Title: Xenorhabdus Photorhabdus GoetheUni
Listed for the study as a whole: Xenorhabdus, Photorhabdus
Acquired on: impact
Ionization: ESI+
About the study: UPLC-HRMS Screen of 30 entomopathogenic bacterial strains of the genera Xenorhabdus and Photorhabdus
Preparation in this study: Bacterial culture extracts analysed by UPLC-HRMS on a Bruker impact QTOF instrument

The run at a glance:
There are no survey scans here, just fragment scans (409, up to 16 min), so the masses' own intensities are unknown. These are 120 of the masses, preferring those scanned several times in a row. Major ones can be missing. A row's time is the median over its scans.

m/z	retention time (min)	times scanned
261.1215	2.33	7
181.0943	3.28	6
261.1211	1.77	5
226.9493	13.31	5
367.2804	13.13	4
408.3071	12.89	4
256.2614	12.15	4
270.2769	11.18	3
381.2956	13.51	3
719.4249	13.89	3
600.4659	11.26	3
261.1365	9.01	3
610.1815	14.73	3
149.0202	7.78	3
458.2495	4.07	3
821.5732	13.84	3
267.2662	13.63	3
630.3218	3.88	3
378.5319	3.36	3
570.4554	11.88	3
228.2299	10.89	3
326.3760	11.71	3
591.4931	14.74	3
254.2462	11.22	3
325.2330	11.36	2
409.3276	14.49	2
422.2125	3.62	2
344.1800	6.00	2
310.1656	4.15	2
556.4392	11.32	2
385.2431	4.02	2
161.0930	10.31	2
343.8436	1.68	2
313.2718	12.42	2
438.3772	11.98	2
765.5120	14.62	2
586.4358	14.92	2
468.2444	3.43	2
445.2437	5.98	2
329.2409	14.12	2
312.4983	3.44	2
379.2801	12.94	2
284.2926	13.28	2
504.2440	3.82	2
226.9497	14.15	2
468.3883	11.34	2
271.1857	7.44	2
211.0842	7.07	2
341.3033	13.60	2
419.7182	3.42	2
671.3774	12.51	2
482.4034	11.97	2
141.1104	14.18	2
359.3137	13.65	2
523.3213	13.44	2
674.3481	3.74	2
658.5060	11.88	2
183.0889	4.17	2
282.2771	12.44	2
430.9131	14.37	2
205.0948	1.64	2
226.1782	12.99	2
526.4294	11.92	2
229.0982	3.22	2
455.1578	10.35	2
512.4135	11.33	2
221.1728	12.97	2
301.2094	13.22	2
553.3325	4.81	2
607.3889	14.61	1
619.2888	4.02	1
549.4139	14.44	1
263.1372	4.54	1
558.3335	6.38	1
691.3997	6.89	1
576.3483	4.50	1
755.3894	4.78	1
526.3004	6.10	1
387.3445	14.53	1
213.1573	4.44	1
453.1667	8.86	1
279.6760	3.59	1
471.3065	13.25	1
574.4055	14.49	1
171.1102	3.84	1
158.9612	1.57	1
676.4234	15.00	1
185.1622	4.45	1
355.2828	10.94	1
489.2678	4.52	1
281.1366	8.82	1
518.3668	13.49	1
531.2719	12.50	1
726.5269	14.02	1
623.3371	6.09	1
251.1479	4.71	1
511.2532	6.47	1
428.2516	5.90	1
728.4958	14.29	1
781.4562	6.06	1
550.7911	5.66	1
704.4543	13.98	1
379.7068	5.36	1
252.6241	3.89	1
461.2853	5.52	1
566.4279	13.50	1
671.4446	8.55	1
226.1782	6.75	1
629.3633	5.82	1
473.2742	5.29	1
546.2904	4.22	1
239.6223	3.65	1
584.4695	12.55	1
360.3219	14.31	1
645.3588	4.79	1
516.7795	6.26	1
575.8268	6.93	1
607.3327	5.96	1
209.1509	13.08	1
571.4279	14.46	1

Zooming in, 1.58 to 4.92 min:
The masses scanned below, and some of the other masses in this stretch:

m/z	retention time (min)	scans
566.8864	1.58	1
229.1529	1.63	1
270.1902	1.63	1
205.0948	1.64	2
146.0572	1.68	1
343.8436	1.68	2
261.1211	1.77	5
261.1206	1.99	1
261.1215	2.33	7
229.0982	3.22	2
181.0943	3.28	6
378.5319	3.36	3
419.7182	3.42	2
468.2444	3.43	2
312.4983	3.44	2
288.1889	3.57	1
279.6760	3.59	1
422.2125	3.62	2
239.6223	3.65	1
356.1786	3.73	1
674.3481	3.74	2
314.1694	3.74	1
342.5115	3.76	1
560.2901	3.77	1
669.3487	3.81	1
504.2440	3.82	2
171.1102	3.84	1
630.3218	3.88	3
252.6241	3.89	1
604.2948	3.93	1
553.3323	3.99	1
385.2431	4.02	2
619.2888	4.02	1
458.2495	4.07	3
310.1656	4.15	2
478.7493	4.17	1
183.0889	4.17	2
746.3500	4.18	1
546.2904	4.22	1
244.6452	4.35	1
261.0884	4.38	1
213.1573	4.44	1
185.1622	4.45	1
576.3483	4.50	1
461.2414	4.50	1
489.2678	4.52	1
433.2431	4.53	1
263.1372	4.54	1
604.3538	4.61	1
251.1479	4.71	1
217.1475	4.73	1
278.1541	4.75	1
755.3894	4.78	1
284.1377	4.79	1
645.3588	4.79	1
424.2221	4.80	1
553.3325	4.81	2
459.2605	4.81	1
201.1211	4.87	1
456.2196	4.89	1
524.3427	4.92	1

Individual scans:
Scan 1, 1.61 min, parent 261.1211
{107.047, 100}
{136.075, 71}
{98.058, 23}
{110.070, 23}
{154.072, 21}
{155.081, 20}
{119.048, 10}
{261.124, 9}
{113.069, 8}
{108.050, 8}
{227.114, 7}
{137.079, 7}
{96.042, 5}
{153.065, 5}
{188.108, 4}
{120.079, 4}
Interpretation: Formula C14H16N2O3, ion [M+H]+. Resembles cyclo(tyrosyl-prolyl) (O=C1C(Cc2ccc(O)cc2)N=C(O)C2CCCN12) but not peak for peak; possibly an isomer. (Carboxylic acids and derivatives).
Peaks: 98.058 C5H8NO+ | 107.047 C7H7O+ | 113.069 C5H9N2O+ | 119.048 C8H7O+ | 136.075 C8H10NO+ | 153.065 C7H9N2O2+ | 155.081 C7H11N2O2+

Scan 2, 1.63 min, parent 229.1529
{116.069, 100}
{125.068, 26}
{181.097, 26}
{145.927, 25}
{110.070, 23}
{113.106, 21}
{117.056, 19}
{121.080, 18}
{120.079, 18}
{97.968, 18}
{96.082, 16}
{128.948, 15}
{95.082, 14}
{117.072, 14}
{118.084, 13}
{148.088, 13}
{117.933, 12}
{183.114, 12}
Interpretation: Ion formula probably C11H21N2O3+. This ion alone may not settle the call.
Peaks: 96.082 C6H10N+ | 113.106 C6H13N2+ | 116.069 C5H10NO2+ | 118.084 C5H12NO2+ | 120.079 C8H10N+ | 125.068 C6H9N2O+ | 181.097 C9H13N2O2+

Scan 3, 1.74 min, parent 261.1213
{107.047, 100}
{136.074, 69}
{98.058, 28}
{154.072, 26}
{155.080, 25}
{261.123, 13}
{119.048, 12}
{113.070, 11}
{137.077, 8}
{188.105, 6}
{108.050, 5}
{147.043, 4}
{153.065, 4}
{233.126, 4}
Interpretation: Level 2: cyclo(tyrosyl-prolyl) | C14H16N2O3 | [M+H]+ | O=C1C(Cc2ccc(O)cc2)N=C(O)C2CCCN12. Compound class: Organic acids and derivatives / Carboxylic acids and derivatives.
Peaks: 98.058 C5H8NO+ | 107.047 C7H7O+ hydroxybenzyl | 113.070 C5H9N2O+ | 119.048 C8H7O+ | 136.074 C8H10NO+ tyrosine immonium | 147.043 C9H7O2+ | 153.065 C7H9N2O2+ from *C1N=C(O)C2CCCN2C1=O | 155.080 C7H11N2O2+ from *C1N=C(O)C2CCCN2C1=O | 188.105 C12H14NO+ | 233.126 C13H17N2O2+ | 261.123 C14H17N2O3+ precursor

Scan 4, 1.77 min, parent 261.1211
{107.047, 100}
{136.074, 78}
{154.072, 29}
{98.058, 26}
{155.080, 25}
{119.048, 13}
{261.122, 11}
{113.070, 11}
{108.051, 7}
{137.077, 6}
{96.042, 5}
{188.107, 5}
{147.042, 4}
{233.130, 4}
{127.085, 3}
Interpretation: cyclo(tyrosyl-prolyl), C14H16N2O3, [M+H]+, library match (level 2). SMILES C1CC2C(O)=NC(Cc3ccc(O)cc3)C(=O)N2C1. (Carboxylic acids and derivatives).
Peaks: 96.042 C5H6NO+ | 98.058 C5H8NO+ | 107.047 C7H7O+ hydroxybenzyl | 113.070 C5H9N2O+ | 119.048 C8H7O+ | 127.085 C6H11N2O+ | 136.074 C8H10NO+ tyrosine immonium | 147.042 C9H7O2+ | 155.080 C7H11N2O2+ from *C1N=C(O)C2CCCN2C1=O | 188.107 C12H14NO+ | 261.122 C14H17N2O3+ precursor

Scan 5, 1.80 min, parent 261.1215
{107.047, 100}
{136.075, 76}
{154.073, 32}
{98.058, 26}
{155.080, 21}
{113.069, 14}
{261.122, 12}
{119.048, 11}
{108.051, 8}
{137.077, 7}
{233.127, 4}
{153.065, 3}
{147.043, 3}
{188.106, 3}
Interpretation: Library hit: cyclo(tyrosyl-prolyl); C14H16N2O3; [M+H]+; C1CCC2C(O)=NC(Cc3ccc(O)cc3)C(=O)N12. Class: Organic acids and derivatives > Carboxylic acids and derivatives.
Peaks: 98.058 C5H8NO+ | 107.047 C7H7O+ hydroxybenzyl | 113.069 C5H9N2O+ | 119.048 C8H7O+ | 136.075 C8H10NO+ tyrosine immonium | 147.043 C9H7O2+ | 153.065 C7H9N2O2+ from *C1N=C(O)C2CCCN2C1=O | 155.080 C7H11N2O2+ from *C1N=C(O)C2CCCN2C1=O | 188.106 C12H14NO+ | 233.127 C13H17N2O2+ | 261.122 C14H17N2O3+ precursor

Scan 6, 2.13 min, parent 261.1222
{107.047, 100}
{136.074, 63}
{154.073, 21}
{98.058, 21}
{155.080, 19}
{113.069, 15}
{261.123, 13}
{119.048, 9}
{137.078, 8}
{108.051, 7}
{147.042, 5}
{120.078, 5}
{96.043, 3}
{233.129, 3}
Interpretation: Putatively cyclo(tyrosyl-prolyl) (C14H16N2O3, [M+H]+): O=C1C(Cc2ccc(O)cc2)N=C(O)C2CCCN12. Compound class: Organic acids and derivatives / Carboxylic acids and derivatives.
Peaks: 96.043 C5H6NO+ | 98.058 C5H8NO+ | 107.047 C7H7O+ hydroxybenzyl | 113.069 C5H9N2O+ | 119.048 C8H7O+ | 136.074 C8H10NO+ tyrosine immonium | 147.042 C9H7O2+ | 155.080 C7H11N2O2+ from *C1N=C(O)C2CCCN2C1=O | 233.129 C13H17N2O2+ | 261.123 C14H17N2O3+ precursor

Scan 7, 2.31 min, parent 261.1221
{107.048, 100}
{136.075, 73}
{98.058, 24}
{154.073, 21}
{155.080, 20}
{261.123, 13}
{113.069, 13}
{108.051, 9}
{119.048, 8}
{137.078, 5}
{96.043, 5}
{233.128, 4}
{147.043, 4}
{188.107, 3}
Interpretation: Level 2: cyclo(tyrosyl-prolyl) | C14H16N2O3 | [M+H]+ | O=C1C(Cc2ccc(O)cc2)N=C(O)C2CCCN12. Class: Organic acids and derivatives > Carboxylic acids and derivatives.
Peaks: 96.043 C5H6NO+ | 98.058 C5H8NO+ | 107.048 C7H7O+ hydroxybenzyl | 113.069 C5H9N2O+ | 119.048 C8H7O+ | 136.075 C8H10NO+ tyrosine immonium | 147.043 C9H7O2+ | 155.080 C7H11N2O2+ from *C1N=C(O)C2CCCN2C1=O | 188.107 C12H14NO+ | 233.128 C13H17N2O2+ | 261.123 C14H17N2O3+ precursor

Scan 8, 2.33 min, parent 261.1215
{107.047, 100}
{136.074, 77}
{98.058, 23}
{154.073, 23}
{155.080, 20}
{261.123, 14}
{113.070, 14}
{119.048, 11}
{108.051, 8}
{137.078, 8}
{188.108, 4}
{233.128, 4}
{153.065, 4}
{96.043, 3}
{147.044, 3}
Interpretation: Putatively cyclo(tyrosyl-prolyl) (C14H16N2O3, [M+H]+): O=C1C(Cc2ccc(O)cc2)N=C(O)C2CCCN12. Compound class: Organic acids and derivatives / Carboxylic acids and derivatives.
Peaks: 98.058 C5H8NO+ | 107.047 C7H7O+ hydroxybenzyl | 113.070 C5H9N2O+ | 119.048 C8H7O+ | 136.074 C8H10NO+ tyrosine immonium | 147.044 C9H7O2+ | 153.065 C7H9N2O2+ from *C1N=C(O)C2CCCN2C1=O | 155.080 C7H11N2O2+ from *C1N=C(O)C2CCCN2C1=O | 233.128 C13H17N2O2+ | 261.123 C14H17N2O3+ precursor

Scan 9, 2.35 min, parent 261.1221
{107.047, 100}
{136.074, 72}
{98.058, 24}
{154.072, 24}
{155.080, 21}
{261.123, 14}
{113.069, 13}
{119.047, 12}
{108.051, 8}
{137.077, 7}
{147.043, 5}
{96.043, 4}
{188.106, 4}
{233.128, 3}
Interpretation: [M+H]+, C14H16N2O3, O=C1C(Cc2ccc(O)cc2)N=C(O)C2CCCN12, cyclo(tyrosyl-prolyl) [level 2]. Belongs to Carboxylic acids and derivatives.
Peaks: 98.058 C5H8NO+ | 107.047 C7H7O+ hydroxybenzyl | 113.069 C5H9N2O+ | 119.047 C8H7O+ | 136.074 C8H10NO+ tyrosine immonium | 147.043 C9H7O2+ | 155.080 C7H11N2O2+ from *C1N=C(O)C2CCCN2C1=O | 188.106 C12H14NO+ | 233.128 C13H17N2O2+ | 261.123 C14H17N2O3+ precursor

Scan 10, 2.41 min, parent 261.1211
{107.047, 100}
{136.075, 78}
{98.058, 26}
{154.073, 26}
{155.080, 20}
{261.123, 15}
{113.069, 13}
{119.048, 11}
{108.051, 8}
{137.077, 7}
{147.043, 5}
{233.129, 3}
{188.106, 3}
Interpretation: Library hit: cyclo(tyrosyl-prolyl); C14H16N2O3; [M+H]+; O=C1C(Cc2ccc(O)cc2)N=C(O)C2CCCN12. (Organic acids and derivatives > Carboxylic acids and derivatives).
Peaks: 98.058 C5H8NO+ | 107.047 C7H7O+ hydroxybenzyl | 113.069 C5H9N2O+ | 119.048 C8H7O+ | 136.075 C8H10NO+ tyrosine immonium | 147.043 C9H7O2+ | 155.080 C7H11N2O2+ from *C1N=C(O)C2CCCN2C1=O | 188.106 C12H14NO+ | 233.129 C13H17N2O2+ | 261.123 C14H17N2O3+ precursor

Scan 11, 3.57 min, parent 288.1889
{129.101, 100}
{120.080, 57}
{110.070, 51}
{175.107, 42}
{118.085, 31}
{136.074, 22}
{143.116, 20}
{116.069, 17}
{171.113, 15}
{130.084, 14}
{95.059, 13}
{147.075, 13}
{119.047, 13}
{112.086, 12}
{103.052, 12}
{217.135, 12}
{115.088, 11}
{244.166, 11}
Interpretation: Likely formula C13H25N3O4 ([M+H]+, ion C13H26N3O4+). A better scan would help confirm this.
Peaks: 95.059 C5H7N2+ | 103.052 C8H7+ | 110.070 C5H8N3+ | 112.086 C5H10N3+ | 116.069 C5H10NO2+ | 118.085 C5H12NO2+ | 119.047 C8H7O+ | 120.080 C8H10N+ | 129.101 C6H13N2O+ | 130.084 C6H12NO2+ | 136.074 C8H10NO+ | 143.116 C7H15N2O+ | 147.075 C5H11N2O3+ | 175.107 C7H15N2O3+

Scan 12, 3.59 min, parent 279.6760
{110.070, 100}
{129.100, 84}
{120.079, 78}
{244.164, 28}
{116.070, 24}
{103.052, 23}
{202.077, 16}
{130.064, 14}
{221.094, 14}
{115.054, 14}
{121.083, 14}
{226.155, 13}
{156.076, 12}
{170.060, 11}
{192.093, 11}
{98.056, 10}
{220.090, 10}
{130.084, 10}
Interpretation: No annotation.

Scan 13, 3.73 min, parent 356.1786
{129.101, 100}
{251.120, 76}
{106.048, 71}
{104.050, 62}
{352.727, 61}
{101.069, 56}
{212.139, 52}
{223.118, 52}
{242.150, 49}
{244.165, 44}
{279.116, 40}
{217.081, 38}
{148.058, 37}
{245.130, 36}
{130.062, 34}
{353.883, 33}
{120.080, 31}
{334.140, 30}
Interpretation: Ion formula probably C14H27N3NaO6+. The call may need more than this one scan.
Peaks: 101.069 C4H9N2O+ | 104.050 C7H6N+ | 106.048 C3H8NO3+ | 120.080 C8H10N+ | 129.101 C6H13N2O+ | 148.058 C5H10NO4+ | 244.165 C11H22N3O3+ | 279.116 C13H20NaO5+

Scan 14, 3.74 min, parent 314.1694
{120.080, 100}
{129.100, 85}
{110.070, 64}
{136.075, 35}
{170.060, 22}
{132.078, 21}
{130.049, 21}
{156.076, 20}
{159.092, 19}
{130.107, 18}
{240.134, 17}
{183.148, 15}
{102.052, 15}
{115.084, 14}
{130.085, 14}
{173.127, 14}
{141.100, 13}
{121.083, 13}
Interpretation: Low-mass fragments fit 115.084 C5H11N2O+, 102.052 C4H8NO2+. Formula candidates: C14H24N3O5+, score 0.27.

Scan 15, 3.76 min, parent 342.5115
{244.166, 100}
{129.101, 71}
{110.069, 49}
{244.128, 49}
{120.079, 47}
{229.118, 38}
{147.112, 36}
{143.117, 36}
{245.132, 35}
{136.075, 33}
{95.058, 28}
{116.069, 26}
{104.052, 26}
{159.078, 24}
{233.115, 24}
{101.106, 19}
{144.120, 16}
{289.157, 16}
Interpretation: Low-mass fragments fit 116.069 C5H10NO2+, 101.106 C5H13N2+.

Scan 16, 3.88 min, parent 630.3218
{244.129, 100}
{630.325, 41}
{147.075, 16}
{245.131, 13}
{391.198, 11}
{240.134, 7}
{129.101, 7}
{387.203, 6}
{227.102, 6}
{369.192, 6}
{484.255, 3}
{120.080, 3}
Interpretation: Likely formula C30H43N7O8 ([M+H]+, ion C30H44N7O8+). Class: Polypeptides.
Peaks: 129.101 C6H13N2O+ | 147.075 C5H11N2O3+ | 630.325 C30H44N7O8+ precursor
Possible structures for C30H43N7O8 [M+H]+ (probability): NCCCCC(NC(=O)C1CCC(=O)N1)C(=O)NC(Cc1ccccc1)C(=O)N1CCCC1C(=O)NC(CCC(N)=O)C(=O)O (in silico) 23% | other 77%

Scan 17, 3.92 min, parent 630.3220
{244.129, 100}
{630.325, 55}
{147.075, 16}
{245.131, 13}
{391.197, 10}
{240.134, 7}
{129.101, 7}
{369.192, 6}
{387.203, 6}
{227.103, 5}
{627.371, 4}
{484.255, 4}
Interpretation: Likely formula C30H43N7O8 ([M+H]+, ion C30H44N7O8+). Class: Polypeptides.
Peaks: 129.101 C6H13N2O+ | 147.075 C5H11N2O3+ | 630.325 C30H44N7O8+ precursor
Possible structures for C30H43N7O8 [M+H]+ (probability): NCCCCC(NC(=O)C1CCC(=O)N1)C(=O)NC(Cc1ccccc1)C(=O)N1CCCC1C(=O)NC(CCC(N)=O)C(=O)O (in silico) 23% | other 77%

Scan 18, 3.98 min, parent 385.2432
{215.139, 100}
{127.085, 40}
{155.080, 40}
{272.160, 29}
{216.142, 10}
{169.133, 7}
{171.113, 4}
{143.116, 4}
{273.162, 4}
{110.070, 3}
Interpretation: Likely formula C18H32N4O5 ([M+H]+, ion C18H33N4O5+). Class: Polypeptides.
Peaks: 127.085 C6H11N2O+ | 143.116 C7H15N2O+ | 155.080 C7H11N2O2+ | 169.133 C9H17N2O+ | 171.113 C8H15N2O2+
Possible structures for C18H32N4O5 [M+H]+ (probability): CCC(C)C(N)C(=O)NCC(=O)N1CCCC1C(=O)NC(C(=O)O)C(C)C (in silico) 11% | CC(C)CC(N)C(=O)NCC(=O)N1CCCC1C(=O)NC(C(=O)O)C(C)C (in silico) 11% | other 78%

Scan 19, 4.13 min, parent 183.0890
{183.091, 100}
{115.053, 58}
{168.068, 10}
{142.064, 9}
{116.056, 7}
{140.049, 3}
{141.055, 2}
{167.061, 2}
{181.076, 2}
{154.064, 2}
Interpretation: [M+H]+ of C12H10N2: Harman, Cc1nccc2c1[nH]c1ccccc12. Class: Harmala alkaloids.
Peaks: 115.053 C9H7+ | 140.049 C10H6N+ | 142.064 C10H8N+ | 183.091 C12H11N2+ precursor
Possible structures for C12H10N2 [M+H]+ (probability): Harman, Cc1nccc2c1[nH]c1ccccc12 93% | other 7%

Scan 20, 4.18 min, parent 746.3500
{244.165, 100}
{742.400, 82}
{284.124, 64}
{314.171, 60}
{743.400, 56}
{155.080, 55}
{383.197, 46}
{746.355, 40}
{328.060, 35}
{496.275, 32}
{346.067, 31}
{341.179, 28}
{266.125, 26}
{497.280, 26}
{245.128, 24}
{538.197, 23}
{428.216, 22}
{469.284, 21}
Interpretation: Likely formula C35H51N7O9S ([M+H]+, ion C35H52N7O9S+). A better scan would help confirm this.
Peaks: 155.080 C7H11N2O2+ | 746.355 C35H52N7O9S+ precursor
Possible structures for C35H51N7O9S [M+H]+ (probability): CS(=O)CCC(NC(=O)C1CCC(=O)N1)C(=O)N1CCCC1C(=O)NC(Cc1ccccc1)C(=O)N1CCCC1C(=O)NC(CCCCN)C(=O)O (in silico) 15% | other 85%

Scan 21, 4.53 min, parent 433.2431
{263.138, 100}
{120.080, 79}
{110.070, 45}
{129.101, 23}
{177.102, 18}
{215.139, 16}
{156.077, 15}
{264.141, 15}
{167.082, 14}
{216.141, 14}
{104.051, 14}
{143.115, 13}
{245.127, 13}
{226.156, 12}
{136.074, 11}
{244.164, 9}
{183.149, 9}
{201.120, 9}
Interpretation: Ion formula probably C22H33N4O5+. A better scan would help confirm this.
Peaks: 110.070 C5H8N3+ | 120.080 C8H10N+ | 129.101 C6H13N2O+ | 136.074 C8H10NO+ | 143.115 C7H15N2O+ | 167.082 C8H11N2O2+ | 177.102 C10H13N2O+ | 183.149 C10H19N2O+ | 201.120 C9H17N2O3+ | 226.156 C16H20N+ | 244.164 C11H22N3O3+ | 245.127 C14H17N2O2+

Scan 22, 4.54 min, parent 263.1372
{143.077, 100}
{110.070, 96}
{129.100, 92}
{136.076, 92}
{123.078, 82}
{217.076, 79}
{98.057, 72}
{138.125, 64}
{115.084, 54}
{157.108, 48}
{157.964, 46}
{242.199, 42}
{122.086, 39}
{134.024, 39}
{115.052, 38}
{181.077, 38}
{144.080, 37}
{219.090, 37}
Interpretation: Ion formula probably C14H19N2O3+. Possibly formed in the source.

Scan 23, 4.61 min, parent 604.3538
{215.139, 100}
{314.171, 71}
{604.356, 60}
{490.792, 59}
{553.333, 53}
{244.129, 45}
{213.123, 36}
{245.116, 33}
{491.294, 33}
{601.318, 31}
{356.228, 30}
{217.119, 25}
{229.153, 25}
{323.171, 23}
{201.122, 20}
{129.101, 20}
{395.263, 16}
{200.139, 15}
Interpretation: Unassigned.

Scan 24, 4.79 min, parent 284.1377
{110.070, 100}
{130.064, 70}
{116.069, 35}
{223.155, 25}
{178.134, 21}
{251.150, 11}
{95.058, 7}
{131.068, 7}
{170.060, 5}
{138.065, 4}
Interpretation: [M+H]+ of C16H17N3O2; probably cyclo(L-Trp-L-Pro), O=C1NC(Cc2c[nH]c3ccccc23)C(=O)N2CCCC12 or a near isomer. Class: Carboxylic acids and derivatives.
Peaks: 95.058 C5H7N2+ | 110.070 C5H8N3+ | 116.069 C5H10NO2+ | 130.064 C9H8N+ | 138.065 C6H8N3O+ | 170.060 C11H8NO+

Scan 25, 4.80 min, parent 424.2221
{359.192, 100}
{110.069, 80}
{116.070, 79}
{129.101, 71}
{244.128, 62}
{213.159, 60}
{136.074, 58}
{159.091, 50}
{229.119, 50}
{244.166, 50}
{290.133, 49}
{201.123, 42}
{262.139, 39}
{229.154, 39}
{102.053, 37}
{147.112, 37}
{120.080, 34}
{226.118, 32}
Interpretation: Low-mass fragments fit 116.070 C5H10NO2+, 102.053 C4H8NO2+. Formula candidates: C24H30N3O4+, score 0.24.

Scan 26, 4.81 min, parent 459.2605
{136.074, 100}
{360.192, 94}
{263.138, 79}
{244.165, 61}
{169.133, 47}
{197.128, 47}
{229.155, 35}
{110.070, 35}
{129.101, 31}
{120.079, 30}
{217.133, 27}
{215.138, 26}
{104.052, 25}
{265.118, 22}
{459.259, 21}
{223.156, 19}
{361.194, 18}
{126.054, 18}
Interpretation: Likely formula C24H34N4O5 ([M+H]+, ion C24H35N4O5+).
Peaks: 110.070 C5H8N3+ | 120.079 C8H10N+ | 126.054 C6H8NO2+ | 129.101 C6H13N2O+ | 136.074 C8H10NO+ | 169.133 C9H17N2O+ | 197.128 C10H17N2O2+ | 215.138 C10H19N2O3+ | 217.133 C13H17N2O+ | 459.259 C24H35N4O5+ precursor

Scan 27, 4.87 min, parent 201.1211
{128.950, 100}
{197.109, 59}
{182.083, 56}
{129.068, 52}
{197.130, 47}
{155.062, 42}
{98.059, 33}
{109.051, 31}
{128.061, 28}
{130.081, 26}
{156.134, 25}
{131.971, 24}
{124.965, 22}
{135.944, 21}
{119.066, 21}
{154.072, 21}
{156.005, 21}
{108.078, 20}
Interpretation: No annotation.

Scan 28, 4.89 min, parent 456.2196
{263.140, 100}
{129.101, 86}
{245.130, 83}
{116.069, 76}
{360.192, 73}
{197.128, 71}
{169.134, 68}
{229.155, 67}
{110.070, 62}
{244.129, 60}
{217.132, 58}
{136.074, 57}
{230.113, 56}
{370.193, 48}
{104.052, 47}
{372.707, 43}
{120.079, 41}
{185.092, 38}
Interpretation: Low-mass fragments fit 116.069 C5H10NO2+.

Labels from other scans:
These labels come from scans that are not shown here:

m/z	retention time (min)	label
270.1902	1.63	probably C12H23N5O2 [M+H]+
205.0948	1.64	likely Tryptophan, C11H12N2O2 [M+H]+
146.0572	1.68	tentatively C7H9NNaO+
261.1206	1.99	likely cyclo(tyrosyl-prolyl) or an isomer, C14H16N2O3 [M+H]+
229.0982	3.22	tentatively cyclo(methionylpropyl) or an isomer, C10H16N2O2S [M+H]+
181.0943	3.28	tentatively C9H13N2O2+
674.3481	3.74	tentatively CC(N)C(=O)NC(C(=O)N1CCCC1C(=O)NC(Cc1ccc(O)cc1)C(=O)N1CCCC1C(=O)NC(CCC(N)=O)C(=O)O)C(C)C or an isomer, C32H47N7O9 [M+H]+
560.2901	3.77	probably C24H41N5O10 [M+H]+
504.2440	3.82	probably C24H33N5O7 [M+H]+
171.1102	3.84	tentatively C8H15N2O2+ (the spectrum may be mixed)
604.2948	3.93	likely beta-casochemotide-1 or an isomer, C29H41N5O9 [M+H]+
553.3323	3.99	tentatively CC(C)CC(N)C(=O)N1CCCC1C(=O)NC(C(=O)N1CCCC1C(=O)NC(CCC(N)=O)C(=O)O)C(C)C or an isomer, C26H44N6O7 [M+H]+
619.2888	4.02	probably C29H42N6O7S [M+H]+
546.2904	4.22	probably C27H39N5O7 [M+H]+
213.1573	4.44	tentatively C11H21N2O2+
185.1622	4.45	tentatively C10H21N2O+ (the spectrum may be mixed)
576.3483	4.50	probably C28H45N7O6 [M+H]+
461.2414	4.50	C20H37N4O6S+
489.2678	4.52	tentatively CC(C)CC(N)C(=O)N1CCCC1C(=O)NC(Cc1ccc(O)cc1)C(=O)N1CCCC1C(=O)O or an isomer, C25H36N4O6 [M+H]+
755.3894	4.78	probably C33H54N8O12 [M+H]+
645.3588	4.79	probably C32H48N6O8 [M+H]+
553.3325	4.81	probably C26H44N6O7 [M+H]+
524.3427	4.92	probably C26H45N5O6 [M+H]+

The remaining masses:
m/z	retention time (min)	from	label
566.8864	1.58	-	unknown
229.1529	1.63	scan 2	tentatively C11H21N2O3+
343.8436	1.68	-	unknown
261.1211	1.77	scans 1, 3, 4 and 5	putatively cyclo(tyrosyl-prolyl), C14H16N2O3 [M+H]+
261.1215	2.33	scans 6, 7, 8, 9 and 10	putatively cyclo(tyrosyl-prolyl), C14H16N2O3 [M+H]+
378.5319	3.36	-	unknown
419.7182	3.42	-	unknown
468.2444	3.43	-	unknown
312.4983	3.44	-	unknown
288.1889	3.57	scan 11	probably C13H25N3O4 [M+H]+
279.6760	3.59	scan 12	unknown
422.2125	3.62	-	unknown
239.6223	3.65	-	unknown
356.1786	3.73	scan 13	tentatively C14H27N3NaO6+
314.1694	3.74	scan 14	unknown
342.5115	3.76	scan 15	unknown
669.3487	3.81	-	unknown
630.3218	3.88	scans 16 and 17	probably C30H43N7O8 [M+H]+
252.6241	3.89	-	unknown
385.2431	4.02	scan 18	probably C18H32N4O5 [M+H]+
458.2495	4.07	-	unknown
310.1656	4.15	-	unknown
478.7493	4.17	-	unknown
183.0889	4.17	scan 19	Harman, C12H10N2 [M+H]+
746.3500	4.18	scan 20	probably C35H51N7O9S [M+H]+
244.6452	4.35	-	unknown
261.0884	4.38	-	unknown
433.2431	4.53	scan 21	tentatively C22H33N4O5+
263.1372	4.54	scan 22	tentatively C14H19N2O3+
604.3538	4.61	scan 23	unknown
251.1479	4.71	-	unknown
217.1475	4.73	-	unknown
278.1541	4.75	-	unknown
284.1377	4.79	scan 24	likely cyclo(L-Trp-L-Pro) or an isomer, C16H17N3O2 [M+H]+
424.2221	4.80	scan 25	unknown
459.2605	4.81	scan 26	probably C24H34N4O5 [M+H]+
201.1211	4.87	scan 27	unknown
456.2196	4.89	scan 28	unknown